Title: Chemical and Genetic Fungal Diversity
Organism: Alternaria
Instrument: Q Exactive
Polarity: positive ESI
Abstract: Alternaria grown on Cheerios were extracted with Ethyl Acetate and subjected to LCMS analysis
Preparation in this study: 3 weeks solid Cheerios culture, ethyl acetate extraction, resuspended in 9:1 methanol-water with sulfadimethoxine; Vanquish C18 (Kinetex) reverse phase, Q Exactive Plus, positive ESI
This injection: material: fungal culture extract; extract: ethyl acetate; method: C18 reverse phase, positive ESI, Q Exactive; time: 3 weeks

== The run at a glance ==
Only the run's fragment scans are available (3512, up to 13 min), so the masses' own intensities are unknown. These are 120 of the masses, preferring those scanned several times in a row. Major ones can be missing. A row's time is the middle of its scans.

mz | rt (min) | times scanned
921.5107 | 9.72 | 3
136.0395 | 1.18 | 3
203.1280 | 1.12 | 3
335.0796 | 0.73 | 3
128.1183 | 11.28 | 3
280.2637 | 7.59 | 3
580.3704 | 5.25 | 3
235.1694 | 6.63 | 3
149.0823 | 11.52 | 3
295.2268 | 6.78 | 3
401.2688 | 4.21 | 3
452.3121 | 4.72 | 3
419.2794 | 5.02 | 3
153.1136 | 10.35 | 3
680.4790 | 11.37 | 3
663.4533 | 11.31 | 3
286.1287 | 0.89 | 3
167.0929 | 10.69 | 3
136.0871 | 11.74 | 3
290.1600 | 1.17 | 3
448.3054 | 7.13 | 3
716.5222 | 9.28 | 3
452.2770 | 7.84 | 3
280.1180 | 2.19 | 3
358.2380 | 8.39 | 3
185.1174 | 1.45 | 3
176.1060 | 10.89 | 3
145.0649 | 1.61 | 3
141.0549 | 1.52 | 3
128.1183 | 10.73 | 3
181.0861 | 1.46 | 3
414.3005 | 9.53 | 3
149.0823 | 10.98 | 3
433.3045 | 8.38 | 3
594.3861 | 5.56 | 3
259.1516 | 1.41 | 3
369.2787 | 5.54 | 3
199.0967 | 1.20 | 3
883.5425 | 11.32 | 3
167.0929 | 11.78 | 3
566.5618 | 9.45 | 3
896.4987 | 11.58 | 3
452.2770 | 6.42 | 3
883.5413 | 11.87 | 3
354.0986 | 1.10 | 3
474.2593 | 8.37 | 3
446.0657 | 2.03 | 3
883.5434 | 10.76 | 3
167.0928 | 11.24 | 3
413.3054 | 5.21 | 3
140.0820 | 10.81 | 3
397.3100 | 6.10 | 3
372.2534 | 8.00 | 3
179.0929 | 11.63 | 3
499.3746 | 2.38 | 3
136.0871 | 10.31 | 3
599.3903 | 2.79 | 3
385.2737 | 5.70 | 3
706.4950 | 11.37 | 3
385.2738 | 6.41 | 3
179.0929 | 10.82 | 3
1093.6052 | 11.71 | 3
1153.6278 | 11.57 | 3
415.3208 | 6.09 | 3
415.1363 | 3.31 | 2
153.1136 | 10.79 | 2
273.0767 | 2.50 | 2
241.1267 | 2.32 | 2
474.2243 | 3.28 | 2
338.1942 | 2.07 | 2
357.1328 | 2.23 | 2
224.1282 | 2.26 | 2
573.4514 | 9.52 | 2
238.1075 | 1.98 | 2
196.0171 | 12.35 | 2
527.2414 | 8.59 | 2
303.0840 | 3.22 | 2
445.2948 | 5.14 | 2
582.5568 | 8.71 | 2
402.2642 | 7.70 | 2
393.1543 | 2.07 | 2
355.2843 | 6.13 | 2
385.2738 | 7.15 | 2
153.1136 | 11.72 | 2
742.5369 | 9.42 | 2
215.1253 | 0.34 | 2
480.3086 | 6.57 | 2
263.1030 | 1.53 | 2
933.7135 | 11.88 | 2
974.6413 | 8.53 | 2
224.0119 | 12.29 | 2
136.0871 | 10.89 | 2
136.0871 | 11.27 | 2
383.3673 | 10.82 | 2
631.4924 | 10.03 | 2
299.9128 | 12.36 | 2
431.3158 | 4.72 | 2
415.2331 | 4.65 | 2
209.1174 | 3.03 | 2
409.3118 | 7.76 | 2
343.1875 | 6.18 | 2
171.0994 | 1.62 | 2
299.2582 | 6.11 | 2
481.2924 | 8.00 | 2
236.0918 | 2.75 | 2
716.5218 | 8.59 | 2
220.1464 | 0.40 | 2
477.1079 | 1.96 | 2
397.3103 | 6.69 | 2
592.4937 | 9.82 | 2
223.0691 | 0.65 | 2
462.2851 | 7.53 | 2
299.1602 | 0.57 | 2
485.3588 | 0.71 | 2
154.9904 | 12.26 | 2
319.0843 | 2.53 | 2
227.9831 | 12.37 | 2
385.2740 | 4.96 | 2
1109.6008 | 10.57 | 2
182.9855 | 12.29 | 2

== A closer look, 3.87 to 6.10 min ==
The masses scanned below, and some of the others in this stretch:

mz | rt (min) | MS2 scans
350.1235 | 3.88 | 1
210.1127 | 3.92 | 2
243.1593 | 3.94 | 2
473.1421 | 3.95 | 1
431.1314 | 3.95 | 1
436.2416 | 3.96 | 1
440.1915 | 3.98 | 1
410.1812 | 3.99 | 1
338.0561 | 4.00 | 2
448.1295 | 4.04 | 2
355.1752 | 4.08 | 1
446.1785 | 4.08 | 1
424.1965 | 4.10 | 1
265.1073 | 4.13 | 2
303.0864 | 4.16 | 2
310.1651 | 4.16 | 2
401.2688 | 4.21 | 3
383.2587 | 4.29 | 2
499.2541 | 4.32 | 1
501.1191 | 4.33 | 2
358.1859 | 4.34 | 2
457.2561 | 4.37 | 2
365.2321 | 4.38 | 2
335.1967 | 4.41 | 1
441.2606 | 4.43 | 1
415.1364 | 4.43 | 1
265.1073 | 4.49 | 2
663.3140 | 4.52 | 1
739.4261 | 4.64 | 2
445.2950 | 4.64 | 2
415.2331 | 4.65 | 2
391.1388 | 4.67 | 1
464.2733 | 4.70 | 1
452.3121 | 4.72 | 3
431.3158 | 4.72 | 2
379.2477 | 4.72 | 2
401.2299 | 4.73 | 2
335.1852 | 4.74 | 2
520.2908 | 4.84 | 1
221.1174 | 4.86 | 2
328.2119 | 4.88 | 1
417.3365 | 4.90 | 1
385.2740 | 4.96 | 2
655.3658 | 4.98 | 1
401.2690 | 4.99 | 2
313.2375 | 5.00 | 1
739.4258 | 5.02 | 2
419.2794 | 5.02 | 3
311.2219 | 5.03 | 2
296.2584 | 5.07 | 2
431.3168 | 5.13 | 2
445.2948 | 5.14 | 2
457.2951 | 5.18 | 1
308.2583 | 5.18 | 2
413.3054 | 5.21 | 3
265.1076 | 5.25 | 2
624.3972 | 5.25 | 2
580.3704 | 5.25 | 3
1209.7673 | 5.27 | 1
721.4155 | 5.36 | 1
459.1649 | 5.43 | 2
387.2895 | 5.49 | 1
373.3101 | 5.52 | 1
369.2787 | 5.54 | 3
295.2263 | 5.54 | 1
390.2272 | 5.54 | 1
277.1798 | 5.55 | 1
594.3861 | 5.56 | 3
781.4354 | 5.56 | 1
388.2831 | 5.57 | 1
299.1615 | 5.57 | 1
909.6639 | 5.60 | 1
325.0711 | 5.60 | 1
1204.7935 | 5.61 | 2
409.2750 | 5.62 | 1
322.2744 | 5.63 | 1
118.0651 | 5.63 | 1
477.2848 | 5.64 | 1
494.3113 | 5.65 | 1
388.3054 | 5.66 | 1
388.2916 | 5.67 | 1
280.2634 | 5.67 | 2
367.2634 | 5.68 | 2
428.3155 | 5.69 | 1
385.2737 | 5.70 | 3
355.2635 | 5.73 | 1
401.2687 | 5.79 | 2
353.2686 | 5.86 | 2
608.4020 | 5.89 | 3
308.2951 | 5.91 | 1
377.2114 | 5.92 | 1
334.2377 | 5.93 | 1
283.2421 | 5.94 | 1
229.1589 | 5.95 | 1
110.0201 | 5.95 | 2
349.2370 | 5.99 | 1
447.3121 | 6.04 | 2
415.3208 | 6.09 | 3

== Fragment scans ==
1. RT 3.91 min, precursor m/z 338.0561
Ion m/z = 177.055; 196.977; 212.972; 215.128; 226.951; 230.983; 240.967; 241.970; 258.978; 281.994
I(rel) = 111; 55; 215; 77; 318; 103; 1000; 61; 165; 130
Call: Reads as inorganic or metal-containing ion.

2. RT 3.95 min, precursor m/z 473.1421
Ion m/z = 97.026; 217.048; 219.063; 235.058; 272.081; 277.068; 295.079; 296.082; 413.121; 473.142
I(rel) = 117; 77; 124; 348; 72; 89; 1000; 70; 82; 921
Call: Ion C22H26NaO10+, likely [M+Na]+ of C22H26O10; structure open.
Peak formulas, by exact mass:
  97.026 C3H6NaO2+
  217.048 C10H10NaO4+
  219.063 C10H12NaO4+
  235.058 C10H12NaO5+
  277.068 C12H14NaO6+
  295.079 C12H16NaO7+
  413.121 C20H22NaO8+ loss of C2H4O2
  473.142 C22H26NaO10+ (precursor)

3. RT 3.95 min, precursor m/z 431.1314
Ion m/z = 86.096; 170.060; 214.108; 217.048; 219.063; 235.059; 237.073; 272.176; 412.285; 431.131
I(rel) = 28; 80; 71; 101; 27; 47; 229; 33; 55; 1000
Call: By mass alone: 86.096 C5H12N+. No formula scored well. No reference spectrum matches.

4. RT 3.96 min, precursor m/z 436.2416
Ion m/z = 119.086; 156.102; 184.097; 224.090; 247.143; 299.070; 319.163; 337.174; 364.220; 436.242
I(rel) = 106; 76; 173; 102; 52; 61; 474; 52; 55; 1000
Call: Ion C20H35N3NaO6+, likely [M+Na]+ of C20H35N3O6; structure open.
Peak formulas, by exact mass:
  119.086 C9H11+
  156.102 C8H14NO2+
  184.097 C9H14NO3+
  224.090 C9H15NNaO4+
  319.163 C15H24N2NaO4+
  337.174 C15H26N2NaO5+ loss of C5H9NO
  364.220 C17H31N3NaO4+ loss of C3H4O2
  436.242 C20H35N3NaO6+ (precursor)

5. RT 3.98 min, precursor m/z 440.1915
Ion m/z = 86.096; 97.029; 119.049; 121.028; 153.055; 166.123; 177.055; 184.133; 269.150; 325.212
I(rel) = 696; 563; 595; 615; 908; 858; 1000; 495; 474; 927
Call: Tentative composition C21H30NO9+.
Peak formulas, by exact mass:
  97.029 C5H5O2+
  119.049 C8H7O+
  121.028 C7H5O2+
  153.055 C8H9O3+
  166.123 C10H16NO+
  177.055 C10H9O3+
  184.133 C10H18NO2+

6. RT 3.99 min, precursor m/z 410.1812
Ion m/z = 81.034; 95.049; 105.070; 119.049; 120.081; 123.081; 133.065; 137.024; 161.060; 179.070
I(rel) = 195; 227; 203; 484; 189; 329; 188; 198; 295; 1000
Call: Tentative composition C20H28NO8+.
Chance of each structure for C20H24O8 [M+NH4]+:
  Vermiculine, CC(=O)CC1CCC(=O)C=CC(=O)OC(CC(C)=O)CCC(=O)C=CC(=O)O1: 0.20
  Vermiculinic acid, CC(=O)C=CCCC(=O)C=CC(=O)OC(CCC(=O)C=CC(=O)O)CC(C)=O: 0.13
  something else: 0.67
Peak formulas, by exact mass:
  81.034 C5H5O+
  95.049 C6H7O+
  105.070 C8H9+
  119.049 C8H7O+
  123.081 C8H11O+
  133.065 C9H9O+
  137.024 C7H5O3+
  161.060 C10H9O2+
  179.070 C10H11O3+

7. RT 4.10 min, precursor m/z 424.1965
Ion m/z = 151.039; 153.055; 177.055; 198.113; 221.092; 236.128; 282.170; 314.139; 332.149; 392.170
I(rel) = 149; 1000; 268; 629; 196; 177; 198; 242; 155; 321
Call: Ion formula C21H30NO8+; adduct and structure open.
Peak formulas, by exact mass:
  151.039 C8H7O3+
  153.055 C8H9O3+
  177.055 C10H9O3+
  198.113 C10H16NO3+
  236.128 C13H18NO3+
  282.170 C15H24NO4+
  314.139 C18H20NO4+
  332.149 C18H22NO5+ loss of C3H8O3
  392.170 C20H26NO7+ loss of CH4O

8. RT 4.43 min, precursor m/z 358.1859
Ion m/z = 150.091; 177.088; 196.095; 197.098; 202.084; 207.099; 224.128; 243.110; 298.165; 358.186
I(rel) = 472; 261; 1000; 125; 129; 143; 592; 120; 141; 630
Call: Tentative composition C17H28NO7+.
Peak formulas, by exact mass:
  150.091 C9H12NO+
  224.128 C12H18NO3+
  243.110 C11H17NO5+•
  298.165 C15H24NO5+ loss of C2H4O2
  358.186 C17H28NO7+ (precursor)

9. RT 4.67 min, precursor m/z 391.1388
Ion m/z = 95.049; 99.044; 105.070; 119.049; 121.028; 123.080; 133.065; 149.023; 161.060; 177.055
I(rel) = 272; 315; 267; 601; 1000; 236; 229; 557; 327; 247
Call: Ion formula C20H23O8+; adduct and structure open.
Peak formulas, by exact mass:
  95.049 C6H7O+
  99.044 C5H7O2+
  105.070 C8H9+
  119.049 C8H7O+
  121.028 C7H5O2+
  123.080 C8H11O+
  133.065 C9H9O+
  149.023 C8H5O3+
  161.060 C10H9O2+
  177.055 C10H9O3+

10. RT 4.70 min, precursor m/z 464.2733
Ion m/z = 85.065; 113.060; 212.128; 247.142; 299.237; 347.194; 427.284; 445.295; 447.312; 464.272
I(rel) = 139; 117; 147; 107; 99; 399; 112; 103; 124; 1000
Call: Ion C22H39N3NaO6+, likely [M+Na]+ of C22H39N3O6; structure open. This scan alone may not settle the call.
Peak formulas, by exact mass:
  85.065 C5H9O+
  113.060 C6H9O2+
  212.128 C11H18NO3+
  247.142 C12H20N2NaO2+
  299.237 C21H31O+
  347.194 C17H28N2NaO4+
  464.272 C22H39N3NaO6+ (precursor)

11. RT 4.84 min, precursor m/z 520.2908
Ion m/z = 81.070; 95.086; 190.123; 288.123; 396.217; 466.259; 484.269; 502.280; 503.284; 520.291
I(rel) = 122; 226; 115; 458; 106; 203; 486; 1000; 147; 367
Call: Tentative composition C28H42NO8+.
Peak formulas, by exact mass:
  81.070 C6H9+
  95.086 C7H11+
  190.123 C12H16NO+
  288.123 C16H18NO4+
  466.259 C28H36NO5+ loss of 3 H2O
  484.269 C28H38NO6+ loss of 2 H2O
  502.280 C28H40NO7+ loss of H2O
  520.291 C28H42NO8+ (precursor)

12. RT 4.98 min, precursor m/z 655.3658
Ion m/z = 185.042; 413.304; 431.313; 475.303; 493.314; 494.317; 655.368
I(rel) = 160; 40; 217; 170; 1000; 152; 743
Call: Ion C32H56NaO12+, likely [M+Na]+ of C32H56O12; structure open.
Peak formulas, by exact mass:
  185.042 C6H10NaO5+
  413.304 C25H42NaO3+
  431.313 C25H44NaO4+
  475.303 C26H44NaO6+
  493.314 C26H46NaO7+
  655.368 C32H56NaO12+ (precursor)

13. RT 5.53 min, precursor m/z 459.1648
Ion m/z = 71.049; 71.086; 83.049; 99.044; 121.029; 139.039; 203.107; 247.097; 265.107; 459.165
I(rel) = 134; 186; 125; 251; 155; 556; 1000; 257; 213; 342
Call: Ranked ion formulas (unconfirmed): C24H27O9+ 0.89. Assuming C24H27O9+: assigned product ions: 265.107 C14H17O5+, 247.097 C14H15O4+, 203.107 C13H15O2+, 139.039 C7H7O3+, 121.029 C7H5O2+, 99.044 C5H7O2+, 83.049 C5H7O+, 71.086 C5H11+, 71.049 C4H7O+. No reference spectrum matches.

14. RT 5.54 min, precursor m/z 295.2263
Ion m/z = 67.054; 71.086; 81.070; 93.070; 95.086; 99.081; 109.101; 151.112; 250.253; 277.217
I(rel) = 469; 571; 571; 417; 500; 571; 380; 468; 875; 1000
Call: Losses from the precursor: H2O to 277.217. By mass alone: 151.112 C10H15O+, 109.101 C8H13+, 99.081 C6H11O+, 95.086 C7H11+, 93.070 C7H9+, 81.070 C6H9+, 71.086 C5H11+, 67.054 C5H7+. No formula scored well. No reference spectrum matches.

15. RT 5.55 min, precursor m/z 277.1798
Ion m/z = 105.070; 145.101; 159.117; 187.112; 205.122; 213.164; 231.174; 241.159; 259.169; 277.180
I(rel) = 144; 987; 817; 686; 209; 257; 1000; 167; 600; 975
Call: Losses from the precursor: H2O to 259.169, 2 H2O to 241.159, CH2O2 to 231.174, CH2O2 + H2O to 213.164. By mass alone: 159.117 C12H15+, 145.101 C11H13+, 105.070 C8H9+. No formula scored well. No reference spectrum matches.

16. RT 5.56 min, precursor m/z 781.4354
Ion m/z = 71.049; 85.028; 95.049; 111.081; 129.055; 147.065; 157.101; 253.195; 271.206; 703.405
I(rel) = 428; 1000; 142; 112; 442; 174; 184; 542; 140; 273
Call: Ion C41H65O14+, likely [M+H]+ of C41H64O14; structure open.
Peak formulas, by exact mass:
  71.049 C4H7O+
  85.028 C4H5O2+
  95.049 C6H7O+
  111.081 C7H11O+
  129.055 C6H9O3+
  147.065 C6H11O4+
  157.101 C12H13+
  253.195 C19H25+
  271.206 C19H27O+
  703.405 C39H59O11+ loss of C2H6O3

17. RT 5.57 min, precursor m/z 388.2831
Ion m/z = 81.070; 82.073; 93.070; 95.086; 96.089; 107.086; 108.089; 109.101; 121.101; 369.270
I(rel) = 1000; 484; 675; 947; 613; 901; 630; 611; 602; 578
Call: By mass alone: 121.101 C9H13+, 109.101 C8H13+, 107.086 C8H11+, 95.086 C7H11+, 93.070 C7H9+, 81.070 C6H9+. No formula scored well. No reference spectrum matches.

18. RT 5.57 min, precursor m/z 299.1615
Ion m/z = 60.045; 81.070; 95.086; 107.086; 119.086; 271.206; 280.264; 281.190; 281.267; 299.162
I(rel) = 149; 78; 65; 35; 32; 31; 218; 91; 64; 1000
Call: Ion formula C17H24NaO3+; adduct and structure open. This ion alone may not settle the call.

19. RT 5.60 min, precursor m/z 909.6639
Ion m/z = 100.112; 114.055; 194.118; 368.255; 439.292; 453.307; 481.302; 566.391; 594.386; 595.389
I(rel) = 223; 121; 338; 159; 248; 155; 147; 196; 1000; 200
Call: By mass alone: 114.055 C5H8NO2+, 100.112 C6H14N+. No formula scored well. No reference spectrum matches.

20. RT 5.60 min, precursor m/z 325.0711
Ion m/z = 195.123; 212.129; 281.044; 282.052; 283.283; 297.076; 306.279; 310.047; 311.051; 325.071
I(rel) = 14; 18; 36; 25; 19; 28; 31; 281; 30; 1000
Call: [M+H]+ of C18H12O6; best candidate, uncertain: Sterigmatocystin, COc1cc2c(c3oc4cccc(O)c4c(=O)c13)C1C=COC1O2. Likely class: Benzopyrans.
Chance of each structure for C18H12O6 [M+H]+:
  Sterigmatocystin, COc1cc2c(c3oc4cccc(O)c4c(=O)c13)C1C=COC1O2: 0.70
  4-(furan-3-yl)-3,8-dihydroxy-1-methoxyxanthen-9-one, COc1cc(O)c(-c2ccoc2)c2oc3cccc(O)c3c(=O)c12: 0.03
  something else: 0.27
Peak formulas, by exact mass:
  281.044 C16H9O5+ loss of C2H4O
  297.076 C17H13O5+ loss of CO
  310.047 C17H10O6+•
  325.071 C18H13O6+ (precursor)

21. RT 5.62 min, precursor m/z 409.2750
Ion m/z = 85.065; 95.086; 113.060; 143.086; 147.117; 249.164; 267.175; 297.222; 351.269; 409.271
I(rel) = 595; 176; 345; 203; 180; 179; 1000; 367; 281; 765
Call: Ranked ion formulas (unconfirmed): C27H37O3+ 0.80. Assuming C27H37O3+: fragment formulas: 351.269 C25H35O+, 297.222 C21H29O+, 267.175 C19H23O+, 249.164 C19H21+, 147.117 C11H15+, 143.086 C11H11+, 113.060 C6H9O2+, 95.086 C7H11+, 85.065 C5H9O+. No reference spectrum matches. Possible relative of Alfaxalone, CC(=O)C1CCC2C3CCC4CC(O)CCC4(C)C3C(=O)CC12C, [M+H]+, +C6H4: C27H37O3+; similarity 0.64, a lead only.

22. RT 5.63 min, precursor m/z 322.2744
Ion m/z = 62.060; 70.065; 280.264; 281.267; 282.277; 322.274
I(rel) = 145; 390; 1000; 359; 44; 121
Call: Ion C20H36NO2+, likely [M+H]+ of C20H35NO2; structure open.
Peak formulas, by exact mass:
  62.060 C2H8NO+
  70.065 C4H8N+
  280.264 C18H34NO+ loss of C2H2O
  322.274 C20H36NO2+ (precursor)

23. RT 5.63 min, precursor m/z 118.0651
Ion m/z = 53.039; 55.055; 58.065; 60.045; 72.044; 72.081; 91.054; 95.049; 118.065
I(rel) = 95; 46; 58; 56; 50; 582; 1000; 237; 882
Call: Tentative composition C8H8N+.
Peak formulas, by exact mass:
  53.039 C4H5+ loss of C4H3N
  91.054 C7H7+ loss of HCN
  118.065 C8H8N+ (precursor)

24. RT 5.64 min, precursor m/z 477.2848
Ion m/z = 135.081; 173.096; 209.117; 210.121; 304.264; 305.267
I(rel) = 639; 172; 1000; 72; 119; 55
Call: [M+H]+ of C27H40O7, probably CCCCOCCOCC(O)COc1ccc(C(C)(C)c2ccc(OCC(O)CO)cc2)cc1.
Chance of each structure for C27H40O7 [M+H]+:
  CCCCOCCOCC(O)COc1ccc(C(C)(C)c2ccc(OCC(O)CO)cc2)cc1: 0.74
  something else: 0.26
Peak formulas, by exact mass:
  135.081 C9H11O+
  173.096 C12H13O+
  209.117 C12H17O3+ from *C(C)(C)c1ccc(OCC(O)CO)cc1

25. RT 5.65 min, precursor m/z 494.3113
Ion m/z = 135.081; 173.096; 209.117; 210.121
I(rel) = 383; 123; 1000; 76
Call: Appears at about the same time as scan 24, and together they fit one molecule, C27H40O7, as [M+H]+ there and [M+NH4]+ here. [M+NH4]+ of C27H40O7, probably CCCCOCCOCC(O)COc1ccc(C(C)(C)c2ccc(OCC(O)CO)cc2)cc1. Likely class: Benzene and substituted derivatives.
Chance of each structure for C27H40O7 [M+NH4]+:
  CCCCOCCOCC(O)COc1ccc(C(C)(C)c2ccc(OCC(O)CO)cc2)cc1: 0.78
  something else: 0.22
Peak formulas, by exact mass:
  135.081 C9H11O+
  173.096 C12H13O+
  209.117 C12H17O3+ from *C(C)(C)c1ccc(OCC(O)CO)cc1

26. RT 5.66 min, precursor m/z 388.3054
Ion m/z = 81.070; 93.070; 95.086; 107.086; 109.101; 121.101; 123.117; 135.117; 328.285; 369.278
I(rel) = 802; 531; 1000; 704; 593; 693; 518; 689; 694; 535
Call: Tentative composition C21H42NO5+.
Peak formulas, by exact mass:
  81.070 C6H9+
  93.070 C7H9+
  95.086 C7H11+
  107.086 C8H11+
  109.101 C8H13+
  121.101 C9H13+
  123.117 C9H15+
  135.117 C10H15+
  328.285 C19H38NO3+ loss of C2H4O2

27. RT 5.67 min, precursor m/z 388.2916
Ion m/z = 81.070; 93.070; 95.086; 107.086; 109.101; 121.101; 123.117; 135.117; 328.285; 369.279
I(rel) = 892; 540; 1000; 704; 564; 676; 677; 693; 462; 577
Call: By mass alone: 135.117 C10H15+, 123.117 C9H15+, 121.101 C9H13+, 109.101 C8H13+, 107.086 C8H11+, 95.086 C7H11+, 93.070 C7H9+, 81.070 C6H9+. No formula scored well. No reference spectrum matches.

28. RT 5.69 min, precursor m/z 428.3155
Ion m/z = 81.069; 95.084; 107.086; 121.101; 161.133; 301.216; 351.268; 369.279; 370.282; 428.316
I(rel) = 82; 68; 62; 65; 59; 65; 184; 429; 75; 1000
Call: Ion formula C27H42NO3+; adduct and structure open.
Peak formulas, by exact mass:
  107.086 C8H11+
  121.101 C9H13+
  161.133 C12H17+
  301.216 C20H29O2+
  351.268 C25H35O+ loss of C2H7NO2
  369.279 C25H37O2+ loss of C2H5NO
  428.316 C27H42NO3+ (precursor)

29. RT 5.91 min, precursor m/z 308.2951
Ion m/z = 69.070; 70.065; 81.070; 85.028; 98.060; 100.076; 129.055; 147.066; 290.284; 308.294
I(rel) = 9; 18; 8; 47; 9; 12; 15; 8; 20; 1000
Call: Ion formula C20H38NO+; adduct and structure open.
Peak formulas, by exact mass:
  69.070 C5H9+
  70.065 C4H8N+
  81.070 C6H9+
  98.060 C5H8NO+
  100.076 C5H10NO+
  290.284 C20H36N+ loss of H2O
  308.294 C20H38NO+ (precursor)

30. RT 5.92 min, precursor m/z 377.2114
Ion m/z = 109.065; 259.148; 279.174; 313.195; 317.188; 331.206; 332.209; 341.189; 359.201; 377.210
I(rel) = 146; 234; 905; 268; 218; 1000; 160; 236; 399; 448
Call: Ion formula C25H29O3+; adduct and structure open.
Peak formulas, by exact mass:
  109.065 C7H9O+
  259.148 C20H19+
  279.174 C20H23O+ loss of C5H6O2
  313.195 C24H25+ loss of CH2O2 + H2O
  331.206 C24H27O+ loss of CH2O2
  341.189 C25H25O+ loss of 2 H2O
  359.201 C25H27O2+ loss of H2O
  377.210 C25H29O3+ (precursor)

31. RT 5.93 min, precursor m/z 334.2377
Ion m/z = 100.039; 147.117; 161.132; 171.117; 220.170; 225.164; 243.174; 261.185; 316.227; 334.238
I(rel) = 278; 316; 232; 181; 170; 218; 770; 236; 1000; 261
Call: Ion formula C20H32NO3+; adduct and structure open.
Peak formulas, by exact mass:
  100.039 C4H6NO2+
  147.117 C11H15+
  161.132 C12H17+
  171.117 C13H15+
  220.170 C14H22NO+
  225.164 C17H21+
  243.174 C17H23O+ loss of C3H9NO2
  261.185 C17H25O2+ loss of C3H7NO
  316.227 C20H30NO2+ loss of H2O
  334.238 C20H32NO3+ (precursor)

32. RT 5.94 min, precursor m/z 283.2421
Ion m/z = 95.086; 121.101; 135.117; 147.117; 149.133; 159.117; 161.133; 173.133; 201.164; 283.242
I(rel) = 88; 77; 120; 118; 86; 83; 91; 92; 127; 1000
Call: Ion formula C21H31+; adduct and structure open.
Chance of each structure:
  C=CC1CCC2C3C(O)CC4CC(O)CCC4(C)C3CCC12C as [M+H-2H2O]+: 0.21
  C=CC1CCC2C(=CC=C3CCCCC3=C)CCCC12C as [M+H]+: 0.06
  Allylestrenol, C=CCC1(O)CCC2C3CCC4=CCCCC4C3CCC21C as [M+H-H2O]+: 0.03
  something else: 0.70
Peak formulas, by exact mass:
  95.086 C7H11+
  121.101 C9H13+
  135.117 C10H15+
  147.117 C11H15+
  149.133 C11H17+
  159.117 C12H15+
  161.133 C12H17+
  173.133 C13H17+
  201.164 C15H21+ loss of C6H10
  283.242 C21H31+ (precursor)

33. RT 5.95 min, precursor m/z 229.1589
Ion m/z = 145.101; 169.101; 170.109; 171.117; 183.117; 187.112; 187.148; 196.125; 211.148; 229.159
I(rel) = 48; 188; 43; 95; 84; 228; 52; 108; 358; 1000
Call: Ion formula C16H21O+; adduct and structure open.
Peak formulas, by exact mass:
  145.101 C11H13+ loss of C5H8O
  169.101 C13H13+ loss of C3H8O
  170.109 C13H14+•
  171.117 C13H15+ loss of C3H6O
  183.117 C14H15+ loss of C2H6O
  187.112 C13H15O+ loss of C3H6
  187.148 C14H19+ loss of C2H2O
  196.125 C15H16+•
  211.148 C16H19+ loss of H2O
  229.159 C16H21O+ (precursor)

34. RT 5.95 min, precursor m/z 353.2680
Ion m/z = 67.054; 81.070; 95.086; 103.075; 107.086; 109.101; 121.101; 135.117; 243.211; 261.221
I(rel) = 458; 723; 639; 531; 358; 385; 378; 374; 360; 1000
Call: [M+H]+ of MG 18:3, C21H36O4.
Peak formulas, by exact mass:
  67.054 C5H7+
  81.070 C6H9+
  95.086 C7H11+
  103.075 C5H11O2+
  107.086 C8H11+
  109.101 C8H13+
  121.101 C9H13+
  135.117 C10H15+
  243.211 C18H27+
  261.221 C18H29O+ loss of C3H8O3

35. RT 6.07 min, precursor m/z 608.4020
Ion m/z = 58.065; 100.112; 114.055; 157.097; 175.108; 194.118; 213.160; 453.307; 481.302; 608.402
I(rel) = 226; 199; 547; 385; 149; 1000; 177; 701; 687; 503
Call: Ion C31H54N5O7+, likely [M+H]+ of C31H53N5O7; structure open.
Chance of each structure for C31H53N5O7 [M+H]+:
  CCC(C)C1NC(=O)C2CCCN2C(=O)C(C(C)CC)OC(=O)CCNC(=O)C(C)N(C)C(=O)C(C(C)CC)N(C)C1=O: 0.07
  CCC(C)C1N=C(O)C2CCCN2C(=O)C(CC(C)C)OC(=O)CCN=C(O)C(C)N(C)C(=O)C(C(C)CC)N(C)C1=O: 0.06
  something else: 0.87
Peak formulas, by exact mass:
  58.065 C3H8N+
  100.112 C6H14N+
  114.055 C5H8NO2+
  157.097 C7H13N2O2+
  175.108 C7H15N2O3+
  194.118 C11H16NO2+
  213.160 C11H21N2O2+
  453.307 C23H41N4O5+
  481.302 C24H41N4O6+
  608.402 C31H54N5O7+ (precursor)

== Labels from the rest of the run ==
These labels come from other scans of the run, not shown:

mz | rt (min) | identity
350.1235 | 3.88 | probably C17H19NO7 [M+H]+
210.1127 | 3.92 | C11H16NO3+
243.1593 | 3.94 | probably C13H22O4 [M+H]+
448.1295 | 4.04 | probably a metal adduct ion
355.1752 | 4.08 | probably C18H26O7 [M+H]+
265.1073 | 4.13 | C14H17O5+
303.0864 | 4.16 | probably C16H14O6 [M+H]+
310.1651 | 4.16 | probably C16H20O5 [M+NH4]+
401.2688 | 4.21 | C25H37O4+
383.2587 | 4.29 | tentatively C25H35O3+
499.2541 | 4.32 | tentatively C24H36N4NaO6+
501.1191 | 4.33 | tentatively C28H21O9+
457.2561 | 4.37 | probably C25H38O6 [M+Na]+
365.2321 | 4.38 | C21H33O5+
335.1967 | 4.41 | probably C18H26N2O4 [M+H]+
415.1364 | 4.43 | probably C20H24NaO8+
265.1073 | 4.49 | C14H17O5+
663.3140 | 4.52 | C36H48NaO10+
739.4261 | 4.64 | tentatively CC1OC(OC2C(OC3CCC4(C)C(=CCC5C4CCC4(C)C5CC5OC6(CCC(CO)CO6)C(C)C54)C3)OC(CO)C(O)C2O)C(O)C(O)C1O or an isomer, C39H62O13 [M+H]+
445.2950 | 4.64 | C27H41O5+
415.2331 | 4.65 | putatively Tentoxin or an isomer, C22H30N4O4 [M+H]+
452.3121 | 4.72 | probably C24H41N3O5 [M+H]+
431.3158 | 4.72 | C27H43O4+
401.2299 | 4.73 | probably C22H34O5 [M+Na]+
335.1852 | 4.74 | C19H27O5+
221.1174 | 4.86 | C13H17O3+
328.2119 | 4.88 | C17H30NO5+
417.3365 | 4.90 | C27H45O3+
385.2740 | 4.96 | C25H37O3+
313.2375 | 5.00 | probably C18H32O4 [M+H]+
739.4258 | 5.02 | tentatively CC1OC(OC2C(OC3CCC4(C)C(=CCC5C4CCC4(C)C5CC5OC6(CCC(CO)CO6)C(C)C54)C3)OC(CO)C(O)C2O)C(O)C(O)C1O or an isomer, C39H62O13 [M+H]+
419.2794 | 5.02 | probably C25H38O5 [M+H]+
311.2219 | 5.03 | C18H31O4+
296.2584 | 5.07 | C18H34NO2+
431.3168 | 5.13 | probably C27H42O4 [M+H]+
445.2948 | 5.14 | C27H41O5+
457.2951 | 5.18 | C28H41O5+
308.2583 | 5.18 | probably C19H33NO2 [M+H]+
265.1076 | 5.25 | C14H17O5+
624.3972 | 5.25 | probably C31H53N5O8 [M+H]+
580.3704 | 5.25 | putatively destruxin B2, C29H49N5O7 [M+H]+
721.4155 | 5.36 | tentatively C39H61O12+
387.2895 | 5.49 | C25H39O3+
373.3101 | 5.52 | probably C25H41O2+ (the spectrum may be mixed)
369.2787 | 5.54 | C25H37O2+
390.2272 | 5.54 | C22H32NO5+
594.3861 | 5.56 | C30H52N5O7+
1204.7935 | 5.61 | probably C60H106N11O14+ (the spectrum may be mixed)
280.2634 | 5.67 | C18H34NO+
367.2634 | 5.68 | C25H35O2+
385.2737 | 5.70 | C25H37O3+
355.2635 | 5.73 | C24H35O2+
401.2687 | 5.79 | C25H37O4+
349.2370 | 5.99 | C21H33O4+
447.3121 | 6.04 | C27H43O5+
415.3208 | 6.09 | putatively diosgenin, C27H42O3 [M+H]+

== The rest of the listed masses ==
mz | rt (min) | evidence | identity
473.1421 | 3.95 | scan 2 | probably C22H26O10 [M+Na]+
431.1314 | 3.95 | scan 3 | unknown
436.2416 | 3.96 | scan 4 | probably C20H35N3O6 [M+Na]+
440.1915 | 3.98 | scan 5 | tentatively C21H30NO9+
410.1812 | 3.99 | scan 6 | tentatively C20H28NO8+
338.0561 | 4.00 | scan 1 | probably an inorganic or metal-containing ion
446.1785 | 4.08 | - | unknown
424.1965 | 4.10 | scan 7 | C21H30NO8+
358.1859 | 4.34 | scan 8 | tentatively C17H28NO7+
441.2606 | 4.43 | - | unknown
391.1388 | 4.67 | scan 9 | C20H23O8+
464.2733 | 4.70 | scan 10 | probably C22H39N3O6 [M+Na]+
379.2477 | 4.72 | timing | probably [M+H]+ of the molecule that gives 401.2299 (C22H34O5)
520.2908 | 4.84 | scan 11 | tentatively C28H42NO8+
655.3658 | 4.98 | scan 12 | probably C32H56O12 [M+Na]+
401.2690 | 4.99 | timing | probably [M+H-H2O]+ of the molecule that gives 419.2794 (C25H38O5)
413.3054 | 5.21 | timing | probably [M+H-H2O]+ of the molecule that gives 431.3168 (C27H42O4)
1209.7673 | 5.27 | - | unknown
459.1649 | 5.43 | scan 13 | unknown
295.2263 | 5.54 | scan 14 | unknown
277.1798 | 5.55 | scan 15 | unknown
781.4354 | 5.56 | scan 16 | probably C41H64O14 [M+H]+
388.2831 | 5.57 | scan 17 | unknown
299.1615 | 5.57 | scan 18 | probably C17H24NaO3+
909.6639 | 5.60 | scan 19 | unknown
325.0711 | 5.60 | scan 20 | tentatively Sterigmatocystin, C18H12O6 [M+H]+
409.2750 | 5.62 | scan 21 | unknown
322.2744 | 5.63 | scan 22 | probably C20H35NO2 [M+H]+
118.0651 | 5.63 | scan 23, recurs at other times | tentatively C8H8N+ (perhaps background, or a peak's tail)
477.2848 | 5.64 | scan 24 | likely CCCCOCCOCC(O)COc1ccc(C(C)(C)c2ccc(OCC(O)CO)cc2)cc1, C27H40O7 [M+H]+, usually a lab contaminant
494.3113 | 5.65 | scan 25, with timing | probably [M+NH4]+ of the molecule that gives 477.2848 (C27H40O7), usually a lab contaminant
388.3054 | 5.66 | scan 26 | tentatively C21H42NO5+
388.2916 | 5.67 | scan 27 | unknown
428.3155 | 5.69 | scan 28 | C27H42NO3+
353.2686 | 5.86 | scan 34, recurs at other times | MG 18:3, C21H36O4 [M+H]+ (perhaps background, or a peak's tail)
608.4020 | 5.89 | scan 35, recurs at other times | probably C31H53N5O7 [M+H]+ (perhaps background, or a peak's tail)
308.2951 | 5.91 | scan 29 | C20H38NO+
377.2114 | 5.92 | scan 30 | C25H29O3+
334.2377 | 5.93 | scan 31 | C20H32NO3+
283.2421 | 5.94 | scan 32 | C21H31+
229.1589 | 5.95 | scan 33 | C16H21O+
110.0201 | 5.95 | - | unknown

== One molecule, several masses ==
- At 4.73 min, 2 masses probably come from one molecule, C22H34O5: 401.2299 [M+Na]+ and 379.2477 [M+H]+.
- At 5.02 min, 2 masses probably come from one molecule, C25H38O5: 419.2794 [M+H]+ and 401.2690 [M+H-H2O]+.
- At 5.13 min, 2 masses probably come from one molecule, C27H42O4: 431.3168 [M+H]+ and 413.3054 [M+H-H2O]+.
- At 5.64 min, 2 masses probably come from one molecule, likely CCCCOCCOCC(O)COc1ccc(C(C)(C)c2ccc(OCC(O)CO)cc2)cc1 (C27H40O7), usually a lab contaminant: 477.2848 [M+H]+ and 494.3113 [M+NH4]+.